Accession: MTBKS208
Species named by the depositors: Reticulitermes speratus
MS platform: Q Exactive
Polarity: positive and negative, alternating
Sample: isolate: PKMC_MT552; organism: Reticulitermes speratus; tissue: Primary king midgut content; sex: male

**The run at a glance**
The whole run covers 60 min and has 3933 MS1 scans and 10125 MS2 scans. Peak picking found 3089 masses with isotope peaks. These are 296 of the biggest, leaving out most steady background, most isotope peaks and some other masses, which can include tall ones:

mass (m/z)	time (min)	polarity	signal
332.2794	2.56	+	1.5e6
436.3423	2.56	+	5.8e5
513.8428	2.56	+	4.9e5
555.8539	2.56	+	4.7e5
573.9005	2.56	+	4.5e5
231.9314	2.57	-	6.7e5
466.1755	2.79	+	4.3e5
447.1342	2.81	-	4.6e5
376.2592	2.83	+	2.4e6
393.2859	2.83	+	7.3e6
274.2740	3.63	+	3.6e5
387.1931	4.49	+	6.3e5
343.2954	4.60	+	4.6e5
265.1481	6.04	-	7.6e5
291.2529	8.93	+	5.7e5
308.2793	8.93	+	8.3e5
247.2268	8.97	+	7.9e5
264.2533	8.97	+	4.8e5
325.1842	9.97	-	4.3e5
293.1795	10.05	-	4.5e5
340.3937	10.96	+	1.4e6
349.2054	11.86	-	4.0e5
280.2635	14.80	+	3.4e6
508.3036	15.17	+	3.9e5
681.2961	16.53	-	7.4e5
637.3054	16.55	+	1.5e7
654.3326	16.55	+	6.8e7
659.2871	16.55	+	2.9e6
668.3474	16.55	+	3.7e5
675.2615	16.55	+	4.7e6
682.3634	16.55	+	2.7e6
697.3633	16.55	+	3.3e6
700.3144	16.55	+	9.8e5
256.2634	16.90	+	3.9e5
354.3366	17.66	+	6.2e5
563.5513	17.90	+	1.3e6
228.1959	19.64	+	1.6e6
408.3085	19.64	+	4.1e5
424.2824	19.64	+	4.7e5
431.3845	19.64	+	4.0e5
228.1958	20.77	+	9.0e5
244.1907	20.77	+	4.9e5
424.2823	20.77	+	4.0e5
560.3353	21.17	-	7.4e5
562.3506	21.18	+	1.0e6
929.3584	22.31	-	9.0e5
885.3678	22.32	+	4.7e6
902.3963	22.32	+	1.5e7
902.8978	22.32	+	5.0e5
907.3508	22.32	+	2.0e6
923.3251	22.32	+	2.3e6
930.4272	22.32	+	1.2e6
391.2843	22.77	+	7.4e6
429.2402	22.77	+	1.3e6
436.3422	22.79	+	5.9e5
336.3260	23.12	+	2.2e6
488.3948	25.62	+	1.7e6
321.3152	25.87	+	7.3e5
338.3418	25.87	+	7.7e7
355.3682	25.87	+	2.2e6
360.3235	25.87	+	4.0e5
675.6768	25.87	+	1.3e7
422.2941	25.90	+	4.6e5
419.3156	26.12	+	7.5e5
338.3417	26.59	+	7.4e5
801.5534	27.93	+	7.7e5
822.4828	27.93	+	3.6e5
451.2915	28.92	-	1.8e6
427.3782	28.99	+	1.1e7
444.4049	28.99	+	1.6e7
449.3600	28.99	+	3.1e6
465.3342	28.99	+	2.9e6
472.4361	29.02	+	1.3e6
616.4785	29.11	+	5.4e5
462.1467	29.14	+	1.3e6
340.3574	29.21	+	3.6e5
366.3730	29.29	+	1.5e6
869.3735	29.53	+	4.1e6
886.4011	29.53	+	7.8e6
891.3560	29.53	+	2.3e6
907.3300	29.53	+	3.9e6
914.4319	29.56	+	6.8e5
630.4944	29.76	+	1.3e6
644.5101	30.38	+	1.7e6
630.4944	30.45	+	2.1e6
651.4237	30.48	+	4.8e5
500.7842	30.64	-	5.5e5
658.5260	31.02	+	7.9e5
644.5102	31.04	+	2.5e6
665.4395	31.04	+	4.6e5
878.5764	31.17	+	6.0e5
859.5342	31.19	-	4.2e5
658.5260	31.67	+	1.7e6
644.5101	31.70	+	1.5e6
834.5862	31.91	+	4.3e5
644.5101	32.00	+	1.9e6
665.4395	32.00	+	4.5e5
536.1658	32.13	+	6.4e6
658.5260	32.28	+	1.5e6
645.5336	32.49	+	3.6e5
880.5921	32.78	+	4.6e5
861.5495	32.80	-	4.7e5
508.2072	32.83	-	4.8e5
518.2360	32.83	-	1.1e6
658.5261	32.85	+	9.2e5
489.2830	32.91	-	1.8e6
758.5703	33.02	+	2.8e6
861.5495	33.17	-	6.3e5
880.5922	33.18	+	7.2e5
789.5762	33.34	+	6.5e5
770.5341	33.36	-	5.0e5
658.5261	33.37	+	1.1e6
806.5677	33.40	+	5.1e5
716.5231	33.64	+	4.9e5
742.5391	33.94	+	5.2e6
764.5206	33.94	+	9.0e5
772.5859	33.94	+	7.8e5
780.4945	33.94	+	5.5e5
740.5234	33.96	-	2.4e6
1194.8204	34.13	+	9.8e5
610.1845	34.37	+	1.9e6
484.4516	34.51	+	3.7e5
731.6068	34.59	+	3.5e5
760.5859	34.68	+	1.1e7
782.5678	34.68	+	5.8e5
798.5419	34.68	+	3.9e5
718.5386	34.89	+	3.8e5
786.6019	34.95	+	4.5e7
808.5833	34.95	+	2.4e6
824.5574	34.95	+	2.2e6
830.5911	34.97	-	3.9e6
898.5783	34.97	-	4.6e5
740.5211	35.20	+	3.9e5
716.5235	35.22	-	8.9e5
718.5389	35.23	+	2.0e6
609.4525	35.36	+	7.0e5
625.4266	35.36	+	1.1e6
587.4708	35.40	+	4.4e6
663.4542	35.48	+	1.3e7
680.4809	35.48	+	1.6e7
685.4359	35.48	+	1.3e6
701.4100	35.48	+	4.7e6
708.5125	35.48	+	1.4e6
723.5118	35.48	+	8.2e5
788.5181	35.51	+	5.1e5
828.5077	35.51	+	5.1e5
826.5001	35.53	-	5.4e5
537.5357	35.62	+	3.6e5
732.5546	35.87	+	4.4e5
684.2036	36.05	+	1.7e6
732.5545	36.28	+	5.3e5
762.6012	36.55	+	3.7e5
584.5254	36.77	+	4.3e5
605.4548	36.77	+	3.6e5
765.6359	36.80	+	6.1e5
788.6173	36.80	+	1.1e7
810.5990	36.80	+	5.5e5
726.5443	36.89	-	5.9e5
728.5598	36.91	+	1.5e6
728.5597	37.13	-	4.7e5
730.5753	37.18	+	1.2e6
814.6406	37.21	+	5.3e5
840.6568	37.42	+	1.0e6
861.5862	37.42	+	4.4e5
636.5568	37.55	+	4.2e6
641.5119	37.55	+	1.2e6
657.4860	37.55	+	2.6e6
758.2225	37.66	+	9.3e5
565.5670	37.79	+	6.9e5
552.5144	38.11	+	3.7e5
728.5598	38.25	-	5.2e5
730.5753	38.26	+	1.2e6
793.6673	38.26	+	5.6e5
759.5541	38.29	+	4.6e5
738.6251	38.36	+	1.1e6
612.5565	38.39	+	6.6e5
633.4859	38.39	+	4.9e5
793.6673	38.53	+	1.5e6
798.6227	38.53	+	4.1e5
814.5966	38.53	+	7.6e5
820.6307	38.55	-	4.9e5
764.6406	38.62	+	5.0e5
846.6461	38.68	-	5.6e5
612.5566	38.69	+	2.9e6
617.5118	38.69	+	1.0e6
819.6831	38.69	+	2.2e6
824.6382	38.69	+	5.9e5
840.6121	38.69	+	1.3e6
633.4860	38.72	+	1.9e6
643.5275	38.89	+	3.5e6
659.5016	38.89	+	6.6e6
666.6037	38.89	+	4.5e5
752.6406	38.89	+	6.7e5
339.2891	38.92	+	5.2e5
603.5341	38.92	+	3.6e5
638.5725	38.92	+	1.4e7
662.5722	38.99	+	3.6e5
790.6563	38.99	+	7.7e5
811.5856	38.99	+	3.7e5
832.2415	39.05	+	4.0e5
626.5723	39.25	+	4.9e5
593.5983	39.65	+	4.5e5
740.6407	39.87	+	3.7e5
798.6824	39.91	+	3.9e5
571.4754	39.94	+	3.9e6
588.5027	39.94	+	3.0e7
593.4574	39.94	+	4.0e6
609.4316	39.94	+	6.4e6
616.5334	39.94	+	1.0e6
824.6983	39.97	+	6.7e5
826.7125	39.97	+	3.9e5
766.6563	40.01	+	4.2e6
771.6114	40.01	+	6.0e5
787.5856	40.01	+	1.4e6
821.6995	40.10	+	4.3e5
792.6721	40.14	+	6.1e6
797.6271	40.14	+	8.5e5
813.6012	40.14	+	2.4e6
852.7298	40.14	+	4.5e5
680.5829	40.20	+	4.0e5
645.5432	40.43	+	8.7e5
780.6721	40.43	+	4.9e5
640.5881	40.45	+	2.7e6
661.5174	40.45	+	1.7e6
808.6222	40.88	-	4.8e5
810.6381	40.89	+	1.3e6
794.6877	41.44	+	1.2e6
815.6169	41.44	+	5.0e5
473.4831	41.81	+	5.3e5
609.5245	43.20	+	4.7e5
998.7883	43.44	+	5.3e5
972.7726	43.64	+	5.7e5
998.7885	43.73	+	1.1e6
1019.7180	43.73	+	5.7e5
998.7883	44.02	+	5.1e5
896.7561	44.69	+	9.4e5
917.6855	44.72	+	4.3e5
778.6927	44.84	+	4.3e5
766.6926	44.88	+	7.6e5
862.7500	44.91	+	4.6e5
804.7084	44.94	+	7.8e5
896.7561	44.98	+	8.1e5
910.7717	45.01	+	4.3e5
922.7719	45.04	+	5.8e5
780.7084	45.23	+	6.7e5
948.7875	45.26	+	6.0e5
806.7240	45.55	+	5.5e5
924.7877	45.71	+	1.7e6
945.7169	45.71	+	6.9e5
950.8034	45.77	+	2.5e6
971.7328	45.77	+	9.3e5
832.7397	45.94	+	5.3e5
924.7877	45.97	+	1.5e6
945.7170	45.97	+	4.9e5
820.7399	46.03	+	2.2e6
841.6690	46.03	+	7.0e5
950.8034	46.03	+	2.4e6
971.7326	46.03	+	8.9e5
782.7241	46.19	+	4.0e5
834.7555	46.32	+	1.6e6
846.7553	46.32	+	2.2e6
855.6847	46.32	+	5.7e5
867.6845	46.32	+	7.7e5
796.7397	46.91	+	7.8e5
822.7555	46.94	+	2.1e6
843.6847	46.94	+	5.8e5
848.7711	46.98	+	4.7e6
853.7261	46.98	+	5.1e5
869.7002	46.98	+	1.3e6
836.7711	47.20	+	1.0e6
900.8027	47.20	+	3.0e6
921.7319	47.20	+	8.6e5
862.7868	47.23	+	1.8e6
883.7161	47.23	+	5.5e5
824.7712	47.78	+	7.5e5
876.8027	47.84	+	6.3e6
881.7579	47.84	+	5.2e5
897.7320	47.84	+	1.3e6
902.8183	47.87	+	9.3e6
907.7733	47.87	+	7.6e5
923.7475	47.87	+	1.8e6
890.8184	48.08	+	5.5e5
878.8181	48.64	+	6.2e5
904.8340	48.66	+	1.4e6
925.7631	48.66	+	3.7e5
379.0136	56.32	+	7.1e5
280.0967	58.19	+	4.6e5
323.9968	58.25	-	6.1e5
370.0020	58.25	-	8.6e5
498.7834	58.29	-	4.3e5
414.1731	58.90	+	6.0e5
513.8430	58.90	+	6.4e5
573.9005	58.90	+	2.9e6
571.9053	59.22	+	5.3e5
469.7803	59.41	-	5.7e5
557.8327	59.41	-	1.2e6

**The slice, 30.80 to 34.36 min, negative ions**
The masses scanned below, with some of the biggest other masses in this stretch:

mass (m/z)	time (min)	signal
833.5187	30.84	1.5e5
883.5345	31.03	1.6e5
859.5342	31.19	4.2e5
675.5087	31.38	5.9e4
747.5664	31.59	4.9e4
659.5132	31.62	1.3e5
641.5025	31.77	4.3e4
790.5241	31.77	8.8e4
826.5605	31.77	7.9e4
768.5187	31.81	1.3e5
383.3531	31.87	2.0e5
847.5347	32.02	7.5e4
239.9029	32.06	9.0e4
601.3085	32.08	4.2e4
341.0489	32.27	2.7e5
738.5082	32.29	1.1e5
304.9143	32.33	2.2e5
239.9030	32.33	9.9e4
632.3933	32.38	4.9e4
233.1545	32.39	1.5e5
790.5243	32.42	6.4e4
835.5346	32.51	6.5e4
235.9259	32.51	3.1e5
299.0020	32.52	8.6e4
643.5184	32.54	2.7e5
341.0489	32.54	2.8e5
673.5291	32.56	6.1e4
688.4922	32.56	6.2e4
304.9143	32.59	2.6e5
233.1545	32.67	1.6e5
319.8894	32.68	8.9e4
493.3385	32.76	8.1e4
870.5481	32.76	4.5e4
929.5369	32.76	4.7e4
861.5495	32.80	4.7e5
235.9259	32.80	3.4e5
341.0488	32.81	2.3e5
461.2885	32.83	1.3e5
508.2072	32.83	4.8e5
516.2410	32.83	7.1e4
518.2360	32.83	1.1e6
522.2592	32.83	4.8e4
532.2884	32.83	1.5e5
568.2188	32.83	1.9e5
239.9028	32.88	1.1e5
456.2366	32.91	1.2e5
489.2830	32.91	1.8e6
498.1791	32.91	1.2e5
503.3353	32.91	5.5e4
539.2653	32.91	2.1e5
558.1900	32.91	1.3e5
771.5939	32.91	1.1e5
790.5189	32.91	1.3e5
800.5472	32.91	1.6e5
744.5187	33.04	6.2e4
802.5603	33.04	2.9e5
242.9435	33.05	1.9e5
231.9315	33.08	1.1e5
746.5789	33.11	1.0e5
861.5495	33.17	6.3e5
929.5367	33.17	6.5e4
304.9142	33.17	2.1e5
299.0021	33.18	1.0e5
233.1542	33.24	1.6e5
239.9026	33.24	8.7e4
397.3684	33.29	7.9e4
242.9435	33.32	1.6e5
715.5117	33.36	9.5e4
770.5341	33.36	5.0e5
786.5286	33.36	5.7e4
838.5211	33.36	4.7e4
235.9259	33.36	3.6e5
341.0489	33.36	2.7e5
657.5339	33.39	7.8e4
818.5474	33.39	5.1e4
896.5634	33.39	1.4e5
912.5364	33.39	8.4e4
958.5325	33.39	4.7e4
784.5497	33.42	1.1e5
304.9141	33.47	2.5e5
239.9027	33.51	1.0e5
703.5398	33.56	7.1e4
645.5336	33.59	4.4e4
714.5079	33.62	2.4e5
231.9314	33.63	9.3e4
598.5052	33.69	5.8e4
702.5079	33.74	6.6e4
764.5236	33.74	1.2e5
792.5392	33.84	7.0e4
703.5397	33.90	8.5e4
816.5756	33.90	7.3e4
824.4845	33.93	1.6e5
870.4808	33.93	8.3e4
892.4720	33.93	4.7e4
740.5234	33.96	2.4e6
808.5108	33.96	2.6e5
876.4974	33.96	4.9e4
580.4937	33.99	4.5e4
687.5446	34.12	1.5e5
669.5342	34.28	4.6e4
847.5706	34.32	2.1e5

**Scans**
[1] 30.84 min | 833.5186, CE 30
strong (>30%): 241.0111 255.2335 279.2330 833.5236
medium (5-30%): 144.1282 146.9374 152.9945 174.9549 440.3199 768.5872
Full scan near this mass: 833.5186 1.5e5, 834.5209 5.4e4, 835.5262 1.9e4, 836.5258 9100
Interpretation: phosphatidylinositol; PI 16:0_18:2; C43H79O13P; [M-H]-. Chain lengths come from the fragments; sn-positions and double-bond positions are open.
Annotated peaks:
- 255.2335 = C16H31O2-
- 279.2330 = C18H31O2-
- 833.5236 = precursor

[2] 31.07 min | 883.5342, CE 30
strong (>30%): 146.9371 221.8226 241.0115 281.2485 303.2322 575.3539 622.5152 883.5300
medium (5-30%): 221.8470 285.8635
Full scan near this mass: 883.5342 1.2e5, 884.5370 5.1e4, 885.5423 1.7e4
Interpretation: Level 3: PI 18:1_20:4 | C47H81O13P | [M-H]-.
Annotated peaks:
- 281.2485 = C18H33O2-
- 575.3539 = C33H52O6P-
- 622.5152 = C45H66O-•
- 883.5300 = precursor

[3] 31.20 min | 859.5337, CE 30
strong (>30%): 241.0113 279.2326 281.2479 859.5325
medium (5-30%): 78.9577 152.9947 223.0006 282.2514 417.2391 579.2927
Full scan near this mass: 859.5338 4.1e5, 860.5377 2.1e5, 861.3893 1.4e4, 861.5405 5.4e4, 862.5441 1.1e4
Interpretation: Level 3: PI 18:1_18:2 | C45H81O13P | [M-H]-. Chain lengths come from the fragments; sn-positions and double-bond positions are open.

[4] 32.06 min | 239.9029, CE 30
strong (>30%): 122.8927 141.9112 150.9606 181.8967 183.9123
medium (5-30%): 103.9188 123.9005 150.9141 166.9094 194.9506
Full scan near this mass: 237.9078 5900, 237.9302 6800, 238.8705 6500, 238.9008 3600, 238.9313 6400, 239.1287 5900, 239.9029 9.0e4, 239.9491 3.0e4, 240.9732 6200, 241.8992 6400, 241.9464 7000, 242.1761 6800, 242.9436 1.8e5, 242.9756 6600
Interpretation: Reads as inorganic or metal-containing ion.

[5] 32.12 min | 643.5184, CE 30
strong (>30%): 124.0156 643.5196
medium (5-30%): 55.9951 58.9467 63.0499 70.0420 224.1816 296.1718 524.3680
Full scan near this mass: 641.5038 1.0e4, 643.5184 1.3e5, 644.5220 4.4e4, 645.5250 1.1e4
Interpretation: Ion formula probably C36H72N2O5P-.

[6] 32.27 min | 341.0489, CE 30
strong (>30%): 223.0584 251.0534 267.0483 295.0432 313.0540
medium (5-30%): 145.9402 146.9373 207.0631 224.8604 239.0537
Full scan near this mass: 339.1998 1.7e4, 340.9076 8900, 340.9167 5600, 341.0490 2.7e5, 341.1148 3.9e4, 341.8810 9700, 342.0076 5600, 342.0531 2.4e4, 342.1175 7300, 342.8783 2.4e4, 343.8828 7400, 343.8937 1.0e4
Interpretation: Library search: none. Candidate ion formulas, none certain: C10H17N2O7S2-, score 0.23. Precursor loses CO to 313.0540, CH2O2 to 295.0432, C2H2O3 to 267.0483.

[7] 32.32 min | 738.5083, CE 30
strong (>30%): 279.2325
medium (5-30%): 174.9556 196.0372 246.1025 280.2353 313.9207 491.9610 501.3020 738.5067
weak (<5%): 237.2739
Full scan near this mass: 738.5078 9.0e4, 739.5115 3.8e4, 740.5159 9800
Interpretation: [M-H]- of PE 18:2_18:2, C41H74NO8P (rule-based lipid annotation). Chain lengths come from the fragments; sn-positions and double-bond positions are open.

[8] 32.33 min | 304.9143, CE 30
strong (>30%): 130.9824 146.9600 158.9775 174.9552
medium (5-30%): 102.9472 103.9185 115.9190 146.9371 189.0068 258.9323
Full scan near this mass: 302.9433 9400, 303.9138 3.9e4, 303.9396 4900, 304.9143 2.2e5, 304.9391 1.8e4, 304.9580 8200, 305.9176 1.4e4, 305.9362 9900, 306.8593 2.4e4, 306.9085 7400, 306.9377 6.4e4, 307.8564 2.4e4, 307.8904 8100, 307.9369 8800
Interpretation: Reads as inorganic or metal-containing ion.

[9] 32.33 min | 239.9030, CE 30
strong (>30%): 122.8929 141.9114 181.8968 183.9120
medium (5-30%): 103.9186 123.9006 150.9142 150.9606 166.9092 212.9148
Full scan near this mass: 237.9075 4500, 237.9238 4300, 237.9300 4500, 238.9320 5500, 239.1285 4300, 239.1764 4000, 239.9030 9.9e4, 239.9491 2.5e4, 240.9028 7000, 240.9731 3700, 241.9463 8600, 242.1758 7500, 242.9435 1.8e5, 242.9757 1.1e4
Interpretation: Reads as inorganic or metal-containing ion.

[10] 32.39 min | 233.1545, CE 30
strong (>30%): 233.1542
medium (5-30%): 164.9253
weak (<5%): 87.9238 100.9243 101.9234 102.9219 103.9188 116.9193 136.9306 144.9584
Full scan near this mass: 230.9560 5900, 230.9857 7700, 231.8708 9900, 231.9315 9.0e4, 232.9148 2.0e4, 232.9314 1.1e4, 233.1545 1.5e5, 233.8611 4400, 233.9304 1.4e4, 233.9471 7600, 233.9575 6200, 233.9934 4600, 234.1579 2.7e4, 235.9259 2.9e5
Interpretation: Reads as inorganic or metal-containing ion.

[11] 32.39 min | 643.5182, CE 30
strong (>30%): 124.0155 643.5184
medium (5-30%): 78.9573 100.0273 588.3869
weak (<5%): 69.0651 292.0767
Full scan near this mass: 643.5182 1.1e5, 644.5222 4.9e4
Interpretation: Ion formula probably C36H72N2O5P-.

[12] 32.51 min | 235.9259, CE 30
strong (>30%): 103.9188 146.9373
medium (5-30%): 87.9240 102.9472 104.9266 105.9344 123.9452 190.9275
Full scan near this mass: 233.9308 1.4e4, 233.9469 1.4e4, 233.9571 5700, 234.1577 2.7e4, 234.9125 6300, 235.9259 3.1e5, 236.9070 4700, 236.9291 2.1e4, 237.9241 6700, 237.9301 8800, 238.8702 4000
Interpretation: Reads as inorganic or metal-containing ion.

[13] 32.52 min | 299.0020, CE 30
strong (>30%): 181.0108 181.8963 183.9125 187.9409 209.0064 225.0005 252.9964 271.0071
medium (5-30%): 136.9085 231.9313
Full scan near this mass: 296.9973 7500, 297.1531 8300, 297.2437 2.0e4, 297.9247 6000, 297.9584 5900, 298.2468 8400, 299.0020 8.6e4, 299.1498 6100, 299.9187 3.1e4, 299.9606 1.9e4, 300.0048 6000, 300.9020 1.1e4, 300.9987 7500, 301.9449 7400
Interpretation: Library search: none. No formula scored well. Precursor loses CO to 271.0071, CH2O2 to 252.9964.

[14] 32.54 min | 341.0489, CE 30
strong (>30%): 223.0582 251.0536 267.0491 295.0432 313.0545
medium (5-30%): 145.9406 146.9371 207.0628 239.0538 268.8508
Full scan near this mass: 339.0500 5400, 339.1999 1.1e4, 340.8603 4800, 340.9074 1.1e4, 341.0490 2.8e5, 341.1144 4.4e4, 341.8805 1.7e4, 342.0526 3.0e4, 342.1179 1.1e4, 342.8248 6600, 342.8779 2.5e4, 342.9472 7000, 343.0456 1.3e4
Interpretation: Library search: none. Candidate ion formulas, none certain: C10H17N2O7S2-, score 0.37. Precursor loses CO to 313.0545, CH2O2 to 295.0432, C2H2O3 to 267.0491.

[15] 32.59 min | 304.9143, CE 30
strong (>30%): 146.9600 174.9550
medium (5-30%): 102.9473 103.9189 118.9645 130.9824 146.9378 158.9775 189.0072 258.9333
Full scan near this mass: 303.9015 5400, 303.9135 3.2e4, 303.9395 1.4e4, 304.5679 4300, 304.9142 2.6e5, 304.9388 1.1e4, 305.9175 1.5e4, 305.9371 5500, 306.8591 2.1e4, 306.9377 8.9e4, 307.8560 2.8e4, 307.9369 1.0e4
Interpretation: Reads as inorganic or metal-containing ion.

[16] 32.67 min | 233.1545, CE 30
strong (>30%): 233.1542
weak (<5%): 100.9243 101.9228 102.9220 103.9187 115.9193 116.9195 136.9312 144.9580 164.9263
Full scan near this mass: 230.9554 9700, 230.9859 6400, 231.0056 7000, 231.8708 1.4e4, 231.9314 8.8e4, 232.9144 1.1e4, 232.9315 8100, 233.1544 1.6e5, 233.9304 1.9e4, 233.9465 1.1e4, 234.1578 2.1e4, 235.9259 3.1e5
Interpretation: Reads as inorganic or metal-containing ion.

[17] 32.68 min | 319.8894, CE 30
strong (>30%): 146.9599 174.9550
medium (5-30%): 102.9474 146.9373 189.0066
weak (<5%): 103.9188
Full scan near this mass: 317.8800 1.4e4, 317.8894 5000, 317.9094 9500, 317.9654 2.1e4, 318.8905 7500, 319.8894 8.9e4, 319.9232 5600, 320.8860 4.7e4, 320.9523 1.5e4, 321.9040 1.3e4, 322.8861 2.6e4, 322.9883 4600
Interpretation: Reads as inorganic or metal-containing ion.

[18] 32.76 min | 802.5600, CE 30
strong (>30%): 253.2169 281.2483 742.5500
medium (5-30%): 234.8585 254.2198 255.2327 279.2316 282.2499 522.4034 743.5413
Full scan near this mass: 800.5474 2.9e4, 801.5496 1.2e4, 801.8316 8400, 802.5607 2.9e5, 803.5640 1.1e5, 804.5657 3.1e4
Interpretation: Ion formula C43H81NO10P-; adduct and structure open.

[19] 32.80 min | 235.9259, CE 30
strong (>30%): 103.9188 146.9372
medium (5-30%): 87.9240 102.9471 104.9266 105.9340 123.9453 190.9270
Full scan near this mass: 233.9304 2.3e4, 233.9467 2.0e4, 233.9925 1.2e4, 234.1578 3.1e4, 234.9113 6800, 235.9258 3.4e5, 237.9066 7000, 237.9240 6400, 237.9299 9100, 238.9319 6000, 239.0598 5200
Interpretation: Reads as inorganic or metal-containing ion.

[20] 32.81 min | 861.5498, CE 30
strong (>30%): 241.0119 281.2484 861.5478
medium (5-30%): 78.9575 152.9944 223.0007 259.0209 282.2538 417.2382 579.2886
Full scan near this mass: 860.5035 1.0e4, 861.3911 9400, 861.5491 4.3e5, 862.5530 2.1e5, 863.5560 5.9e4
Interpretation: phosphatidylinositol; PI 18:1_18:1; C45H83O13P; [M-H]-. Double-bond positions are not determined.
Annotated peaks:
- 241.0119 = C6H10O8P-
- 281.2484 = C18H33O2-
- 861.5478 = precursor

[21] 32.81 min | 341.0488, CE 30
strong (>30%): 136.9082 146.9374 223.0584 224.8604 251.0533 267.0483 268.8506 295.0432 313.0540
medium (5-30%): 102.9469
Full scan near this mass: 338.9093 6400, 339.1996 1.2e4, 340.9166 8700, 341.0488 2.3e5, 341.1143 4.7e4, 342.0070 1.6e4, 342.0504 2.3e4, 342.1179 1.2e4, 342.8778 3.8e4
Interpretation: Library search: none. Candidate ion formulas, none certain: C10H17N2O7S2-, score 0.14. Precursor loses CO to 313.0540, CH2O2 to 295.0432, C2H2O3 to 267.0483.

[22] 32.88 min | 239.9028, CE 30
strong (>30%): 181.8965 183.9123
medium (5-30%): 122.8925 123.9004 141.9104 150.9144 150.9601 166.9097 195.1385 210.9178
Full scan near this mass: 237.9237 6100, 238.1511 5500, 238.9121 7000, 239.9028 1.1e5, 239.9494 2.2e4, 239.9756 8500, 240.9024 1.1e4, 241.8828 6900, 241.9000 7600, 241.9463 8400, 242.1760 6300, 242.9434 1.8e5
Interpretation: Reads as inorganic or metal-containing ion.

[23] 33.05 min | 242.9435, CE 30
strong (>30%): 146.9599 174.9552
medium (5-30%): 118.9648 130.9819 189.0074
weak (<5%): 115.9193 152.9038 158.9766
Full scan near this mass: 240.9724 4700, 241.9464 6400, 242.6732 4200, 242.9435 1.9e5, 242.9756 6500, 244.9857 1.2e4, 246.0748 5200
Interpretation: Reads as inorganic or metal-containing ion. A better scan would help confirm this.

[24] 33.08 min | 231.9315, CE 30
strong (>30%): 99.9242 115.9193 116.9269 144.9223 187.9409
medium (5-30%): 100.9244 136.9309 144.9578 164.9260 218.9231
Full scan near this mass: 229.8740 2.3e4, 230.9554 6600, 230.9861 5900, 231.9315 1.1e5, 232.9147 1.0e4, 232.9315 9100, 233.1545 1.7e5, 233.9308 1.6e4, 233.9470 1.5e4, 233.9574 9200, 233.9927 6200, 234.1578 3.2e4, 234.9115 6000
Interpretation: Reads as inorganic or metal-containing ion.

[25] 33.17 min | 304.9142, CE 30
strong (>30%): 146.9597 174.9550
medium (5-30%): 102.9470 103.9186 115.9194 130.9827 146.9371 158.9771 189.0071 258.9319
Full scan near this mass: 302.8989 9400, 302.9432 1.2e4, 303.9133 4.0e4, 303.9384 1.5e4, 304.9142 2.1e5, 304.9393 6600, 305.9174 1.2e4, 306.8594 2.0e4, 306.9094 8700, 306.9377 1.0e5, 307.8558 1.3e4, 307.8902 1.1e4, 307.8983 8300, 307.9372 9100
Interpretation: Reads as inorganic or metal-containing ion.

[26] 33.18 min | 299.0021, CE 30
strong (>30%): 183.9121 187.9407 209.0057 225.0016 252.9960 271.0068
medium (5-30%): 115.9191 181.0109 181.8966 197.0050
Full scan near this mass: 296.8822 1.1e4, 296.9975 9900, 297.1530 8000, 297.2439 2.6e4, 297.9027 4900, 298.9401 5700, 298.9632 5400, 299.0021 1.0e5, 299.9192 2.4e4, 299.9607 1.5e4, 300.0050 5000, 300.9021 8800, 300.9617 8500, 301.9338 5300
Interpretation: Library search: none. No formula scored well. Precursor loses CO to 271.0068, C2H2O3 to 225.0016.

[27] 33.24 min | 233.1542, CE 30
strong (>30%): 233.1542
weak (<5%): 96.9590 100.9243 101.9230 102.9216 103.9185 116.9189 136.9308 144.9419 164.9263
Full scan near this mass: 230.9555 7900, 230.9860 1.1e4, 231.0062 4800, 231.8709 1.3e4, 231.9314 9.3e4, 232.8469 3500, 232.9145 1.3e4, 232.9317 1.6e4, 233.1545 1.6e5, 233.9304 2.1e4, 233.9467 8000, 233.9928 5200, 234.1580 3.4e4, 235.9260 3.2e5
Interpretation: Reads as inorganic or metal-containing ion.

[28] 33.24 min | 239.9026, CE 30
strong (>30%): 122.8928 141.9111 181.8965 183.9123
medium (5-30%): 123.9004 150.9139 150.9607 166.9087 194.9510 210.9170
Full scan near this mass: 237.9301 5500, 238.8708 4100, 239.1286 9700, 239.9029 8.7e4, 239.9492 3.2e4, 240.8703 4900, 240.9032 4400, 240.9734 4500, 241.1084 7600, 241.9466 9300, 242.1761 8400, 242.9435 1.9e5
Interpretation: Reads as inorganic or metal-containing ion.

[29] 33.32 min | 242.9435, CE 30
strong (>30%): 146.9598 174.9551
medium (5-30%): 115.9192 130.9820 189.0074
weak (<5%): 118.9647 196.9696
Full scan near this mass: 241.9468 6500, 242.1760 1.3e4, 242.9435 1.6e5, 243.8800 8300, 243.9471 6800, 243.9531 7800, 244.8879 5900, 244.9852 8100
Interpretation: Reads as inorganic or metal-containing ion. A better scan would help confirm this.

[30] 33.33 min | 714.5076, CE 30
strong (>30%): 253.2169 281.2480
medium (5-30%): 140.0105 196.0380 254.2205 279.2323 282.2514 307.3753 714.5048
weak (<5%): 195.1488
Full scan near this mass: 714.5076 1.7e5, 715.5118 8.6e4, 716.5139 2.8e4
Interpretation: The fragments point to phosphatidylethanolamine: PE 16:1_18:1, C39H74NO8P, [M-H]-. Double-bond positions are not determined.
Annotated peaks:
- 196.0380 = C5H11NO5P-
- 714.5048 = precursor

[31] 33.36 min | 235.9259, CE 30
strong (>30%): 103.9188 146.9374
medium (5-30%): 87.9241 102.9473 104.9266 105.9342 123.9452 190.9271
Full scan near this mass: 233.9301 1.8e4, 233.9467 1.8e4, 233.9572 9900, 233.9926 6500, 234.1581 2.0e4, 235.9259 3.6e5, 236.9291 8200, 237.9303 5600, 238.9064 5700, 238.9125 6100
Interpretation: Reads as inorganic or metal-containing ion.

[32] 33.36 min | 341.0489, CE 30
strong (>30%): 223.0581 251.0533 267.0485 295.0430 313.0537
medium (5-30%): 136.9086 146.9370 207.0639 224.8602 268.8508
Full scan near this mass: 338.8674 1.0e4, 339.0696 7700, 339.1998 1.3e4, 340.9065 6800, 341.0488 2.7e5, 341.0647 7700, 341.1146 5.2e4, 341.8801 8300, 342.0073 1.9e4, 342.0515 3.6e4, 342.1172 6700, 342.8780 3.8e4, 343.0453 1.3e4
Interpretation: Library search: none. Candidate ion formulas, none certain: C10H17N2O7S2-, score 0.16. Precursor loses CO to 313.0537, C2H2O3 to 267.0485.

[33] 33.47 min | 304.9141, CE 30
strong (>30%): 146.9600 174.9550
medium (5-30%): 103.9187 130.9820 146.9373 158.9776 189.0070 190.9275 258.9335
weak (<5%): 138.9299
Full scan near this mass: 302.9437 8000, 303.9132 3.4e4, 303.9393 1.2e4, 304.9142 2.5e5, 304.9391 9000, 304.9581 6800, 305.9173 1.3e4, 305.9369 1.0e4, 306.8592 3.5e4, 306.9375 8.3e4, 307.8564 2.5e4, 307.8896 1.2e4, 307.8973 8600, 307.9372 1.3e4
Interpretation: Reads as inorganic or metal-containing ion.

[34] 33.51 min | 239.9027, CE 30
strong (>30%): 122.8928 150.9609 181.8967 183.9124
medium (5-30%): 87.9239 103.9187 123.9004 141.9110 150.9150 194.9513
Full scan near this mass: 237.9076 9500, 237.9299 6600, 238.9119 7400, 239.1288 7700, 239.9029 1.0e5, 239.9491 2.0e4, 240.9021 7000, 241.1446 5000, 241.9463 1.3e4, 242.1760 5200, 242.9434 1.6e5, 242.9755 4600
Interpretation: Reads as inorganic or metal-containing ion.

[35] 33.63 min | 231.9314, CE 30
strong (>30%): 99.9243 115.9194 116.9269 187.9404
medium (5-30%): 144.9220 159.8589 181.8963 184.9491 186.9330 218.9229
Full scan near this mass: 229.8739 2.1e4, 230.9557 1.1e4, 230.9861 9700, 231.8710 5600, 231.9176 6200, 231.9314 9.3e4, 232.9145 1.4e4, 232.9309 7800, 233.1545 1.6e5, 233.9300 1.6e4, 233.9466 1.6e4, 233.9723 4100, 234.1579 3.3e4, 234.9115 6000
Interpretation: Reads as inorganic or metal-containing ion.

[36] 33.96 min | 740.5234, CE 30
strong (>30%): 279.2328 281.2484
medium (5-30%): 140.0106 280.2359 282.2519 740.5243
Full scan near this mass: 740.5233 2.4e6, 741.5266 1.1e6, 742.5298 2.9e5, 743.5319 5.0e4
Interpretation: Ion C41H75NO8P-, likely [M-H]- of C41H76NO8P; structure open. Likely class: Glycerophospholipids.
Annotated peaks:
- 279.2328 = C18H31O2-
- 281.2484 = C18H33O2-
- 740.5243 = precursor

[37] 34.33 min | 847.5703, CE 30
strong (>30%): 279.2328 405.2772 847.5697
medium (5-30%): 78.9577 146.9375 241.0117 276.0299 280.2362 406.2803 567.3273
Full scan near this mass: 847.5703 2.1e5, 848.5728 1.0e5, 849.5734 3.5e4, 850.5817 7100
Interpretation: Ion C45H84O12P-, likely [M-H]- of C45H85O12P; structure open. Likely class: Glycerophospholipids.
Annotated peaks:
- 241.0117 = C6H10O8P-
- 279.2328 = C18H31O2-
- 847.5697 = precursor

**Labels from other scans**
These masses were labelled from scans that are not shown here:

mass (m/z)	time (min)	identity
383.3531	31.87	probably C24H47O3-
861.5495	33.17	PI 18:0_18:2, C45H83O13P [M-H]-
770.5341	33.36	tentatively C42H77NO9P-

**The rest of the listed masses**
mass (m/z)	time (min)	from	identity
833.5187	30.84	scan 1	PI 16:0_18:2, C43H79O13P [M-H]-
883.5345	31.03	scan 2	PI 18:1_20:4, C47H81O13P [M-H]-
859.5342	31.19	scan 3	PI 18:1_18:2, C45H81O13P [M-H]-
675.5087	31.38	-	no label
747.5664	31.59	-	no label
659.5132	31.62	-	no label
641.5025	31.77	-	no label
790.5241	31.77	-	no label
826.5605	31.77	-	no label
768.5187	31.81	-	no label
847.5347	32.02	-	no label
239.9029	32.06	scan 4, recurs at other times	probably an inorganic or metal-containing ion (perhaps background, or a peak's tail)
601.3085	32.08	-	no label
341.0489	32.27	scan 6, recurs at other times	no label (perhaps background, or a peak's tail)
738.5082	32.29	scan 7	PE 18:2_18:2, C41H74NO8P [M-H]-
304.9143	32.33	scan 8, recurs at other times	probably an inorganic or metal-containing ion (perhaps background, or a peak's tail)
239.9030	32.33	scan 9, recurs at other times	probably an inorganic or metal-containing ion (perhaps background, or a peak's tail)
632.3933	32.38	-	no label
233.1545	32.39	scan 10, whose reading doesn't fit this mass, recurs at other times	no label (perhaps background, or a peak's tail)
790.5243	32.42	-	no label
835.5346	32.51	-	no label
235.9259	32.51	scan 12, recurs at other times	probably an inorganic or metal-containing ion (perhaps background, or a peak's tail)
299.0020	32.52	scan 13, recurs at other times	no label (perhaps background, or a peak's tail)
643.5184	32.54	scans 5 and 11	tentatively C36H72N2O5P-
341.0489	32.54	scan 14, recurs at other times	no label (perhaps background, or a peak's tail)
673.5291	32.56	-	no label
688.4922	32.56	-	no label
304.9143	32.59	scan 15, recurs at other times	probably an inorganic or metal-containing ion (perhaps background, or a peak's tail)
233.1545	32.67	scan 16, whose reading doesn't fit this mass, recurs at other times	no label (perhaps background, or a peak's tail)
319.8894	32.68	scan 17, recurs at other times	probably an inorganic or metal-containing ion (perhaps background, or a peak's tail)
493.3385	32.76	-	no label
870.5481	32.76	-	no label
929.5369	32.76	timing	probably [M-H+HCOONa]- of the molecule that gives 861.5495 (PI 18:1_18:1)
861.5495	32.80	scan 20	PI 18:1_18:1, C45H83O13P [M-H]-
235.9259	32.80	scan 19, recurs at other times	probably an inorganic or metal-containing ion (perhaps background, or a peak's tail)
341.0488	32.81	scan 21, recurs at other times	no label (perhaps background, or a peak's tail)
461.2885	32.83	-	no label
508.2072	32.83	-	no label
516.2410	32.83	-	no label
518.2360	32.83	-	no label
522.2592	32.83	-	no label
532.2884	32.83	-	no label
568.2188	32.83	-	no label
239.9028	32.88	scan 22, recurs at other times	probably an inorganic or metal-containing ion (perhaps background, or a peak's tail)
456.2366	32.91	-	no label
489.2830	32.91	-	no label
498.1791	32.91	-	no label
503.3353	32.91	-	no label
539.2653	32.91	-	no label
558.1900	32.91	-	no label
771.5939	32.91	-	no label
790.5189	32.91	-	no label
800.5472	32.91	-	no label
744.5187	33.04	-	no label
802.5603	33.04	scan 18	probably C43H81NO10P-
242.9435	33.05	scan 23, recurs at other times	probably an inorganic or metal-containing ion (perhaps background, or a peak's tail)
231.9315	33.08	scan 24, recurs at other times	probably an inorganic or metal-containing ion (perhaps background, or a peak's tail)
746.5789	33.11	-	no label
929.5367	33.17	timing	probably [M-H+HCOONa]- of the molecule that gives 861.5495 (PI 18:0_18:2)
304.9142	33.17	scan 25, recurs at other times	probably an inorganic or metal-containing ion (perhaps background, or a peak's tail)
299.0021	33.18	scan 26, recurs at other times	no label (perhaps background, or a peak's tail)
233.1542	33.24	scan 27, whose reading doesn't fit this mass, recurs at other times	no label (perhaps background, or a peak's tail)
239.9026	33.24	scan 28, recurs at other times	probably an inorganic or metal-containing ion (perhaps background, or a peak's tail)
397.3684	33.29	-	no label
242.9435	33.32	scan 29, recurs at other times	probably an inorganic or metal-containing ion (perhaps background, or a peak's tail)
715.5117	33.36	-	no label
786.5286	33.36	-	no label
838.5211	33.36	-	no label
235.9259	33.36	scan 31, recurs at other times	probably an inorganic or metal-containing ion (perhaps background, or a peak's tail)
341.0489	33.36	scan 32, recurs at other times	no label (perhaps background, or a peak's tail)
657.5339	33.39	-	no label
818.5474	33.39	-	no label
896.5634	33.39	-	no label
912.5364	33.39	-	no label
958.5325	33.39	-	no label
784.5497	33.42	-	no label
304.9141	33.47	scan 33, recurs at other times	probably an inorganic or metal-containing ion (perhaps background, or a peak's tail)
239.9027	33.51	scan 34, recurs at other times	probably an inorganic or metal-containing ion (perhaps background, or a peak's tail)
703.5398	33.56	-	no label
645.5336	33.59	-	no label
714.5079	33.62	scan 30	PE 16:1_18:1, C39H74NO8P [M-H]-
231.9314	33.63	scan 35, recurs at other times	probably an inorganic or metal-containing ion (perhaps background, or a peak's tail)
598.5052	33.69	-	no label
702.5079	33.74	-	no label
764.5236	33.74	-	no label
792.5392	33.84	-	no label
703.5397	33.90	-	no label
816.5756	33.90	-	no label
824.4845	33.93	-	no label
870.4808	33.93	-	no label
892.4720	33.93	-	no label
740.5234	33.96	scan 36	probably C41H76NO8P [M-H]-
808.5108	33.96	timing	probably [M-H+HCOONa]- of the molecule that gives 740.5234 (C41H76NO8P)
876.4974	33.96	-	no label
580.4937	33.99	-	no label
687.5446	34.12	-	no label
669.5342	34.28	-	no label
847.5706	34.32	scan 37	probably C45H85O12P [M-H]-

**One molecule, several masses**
- At 32.80 min, 2 masses probably come from one molecule, PI 18:1_18:1 (C45H83O13P): 861.5495 [M-H]- and 929.5369 [M-H+HCOONa]-.
- At 33.17 min, 2 masses probably come from one molecule, PI 18:0_18:2 (C45H83O13P): 861.5495 [M-H]- and 929.5367 [M-H+HCOONa]-.
- At 33.96 min, 2 masses probably come from one molecule, C41H76NO8P: 740.5234 [M-H]- and 808.5108 [M-H+HCOONa]-.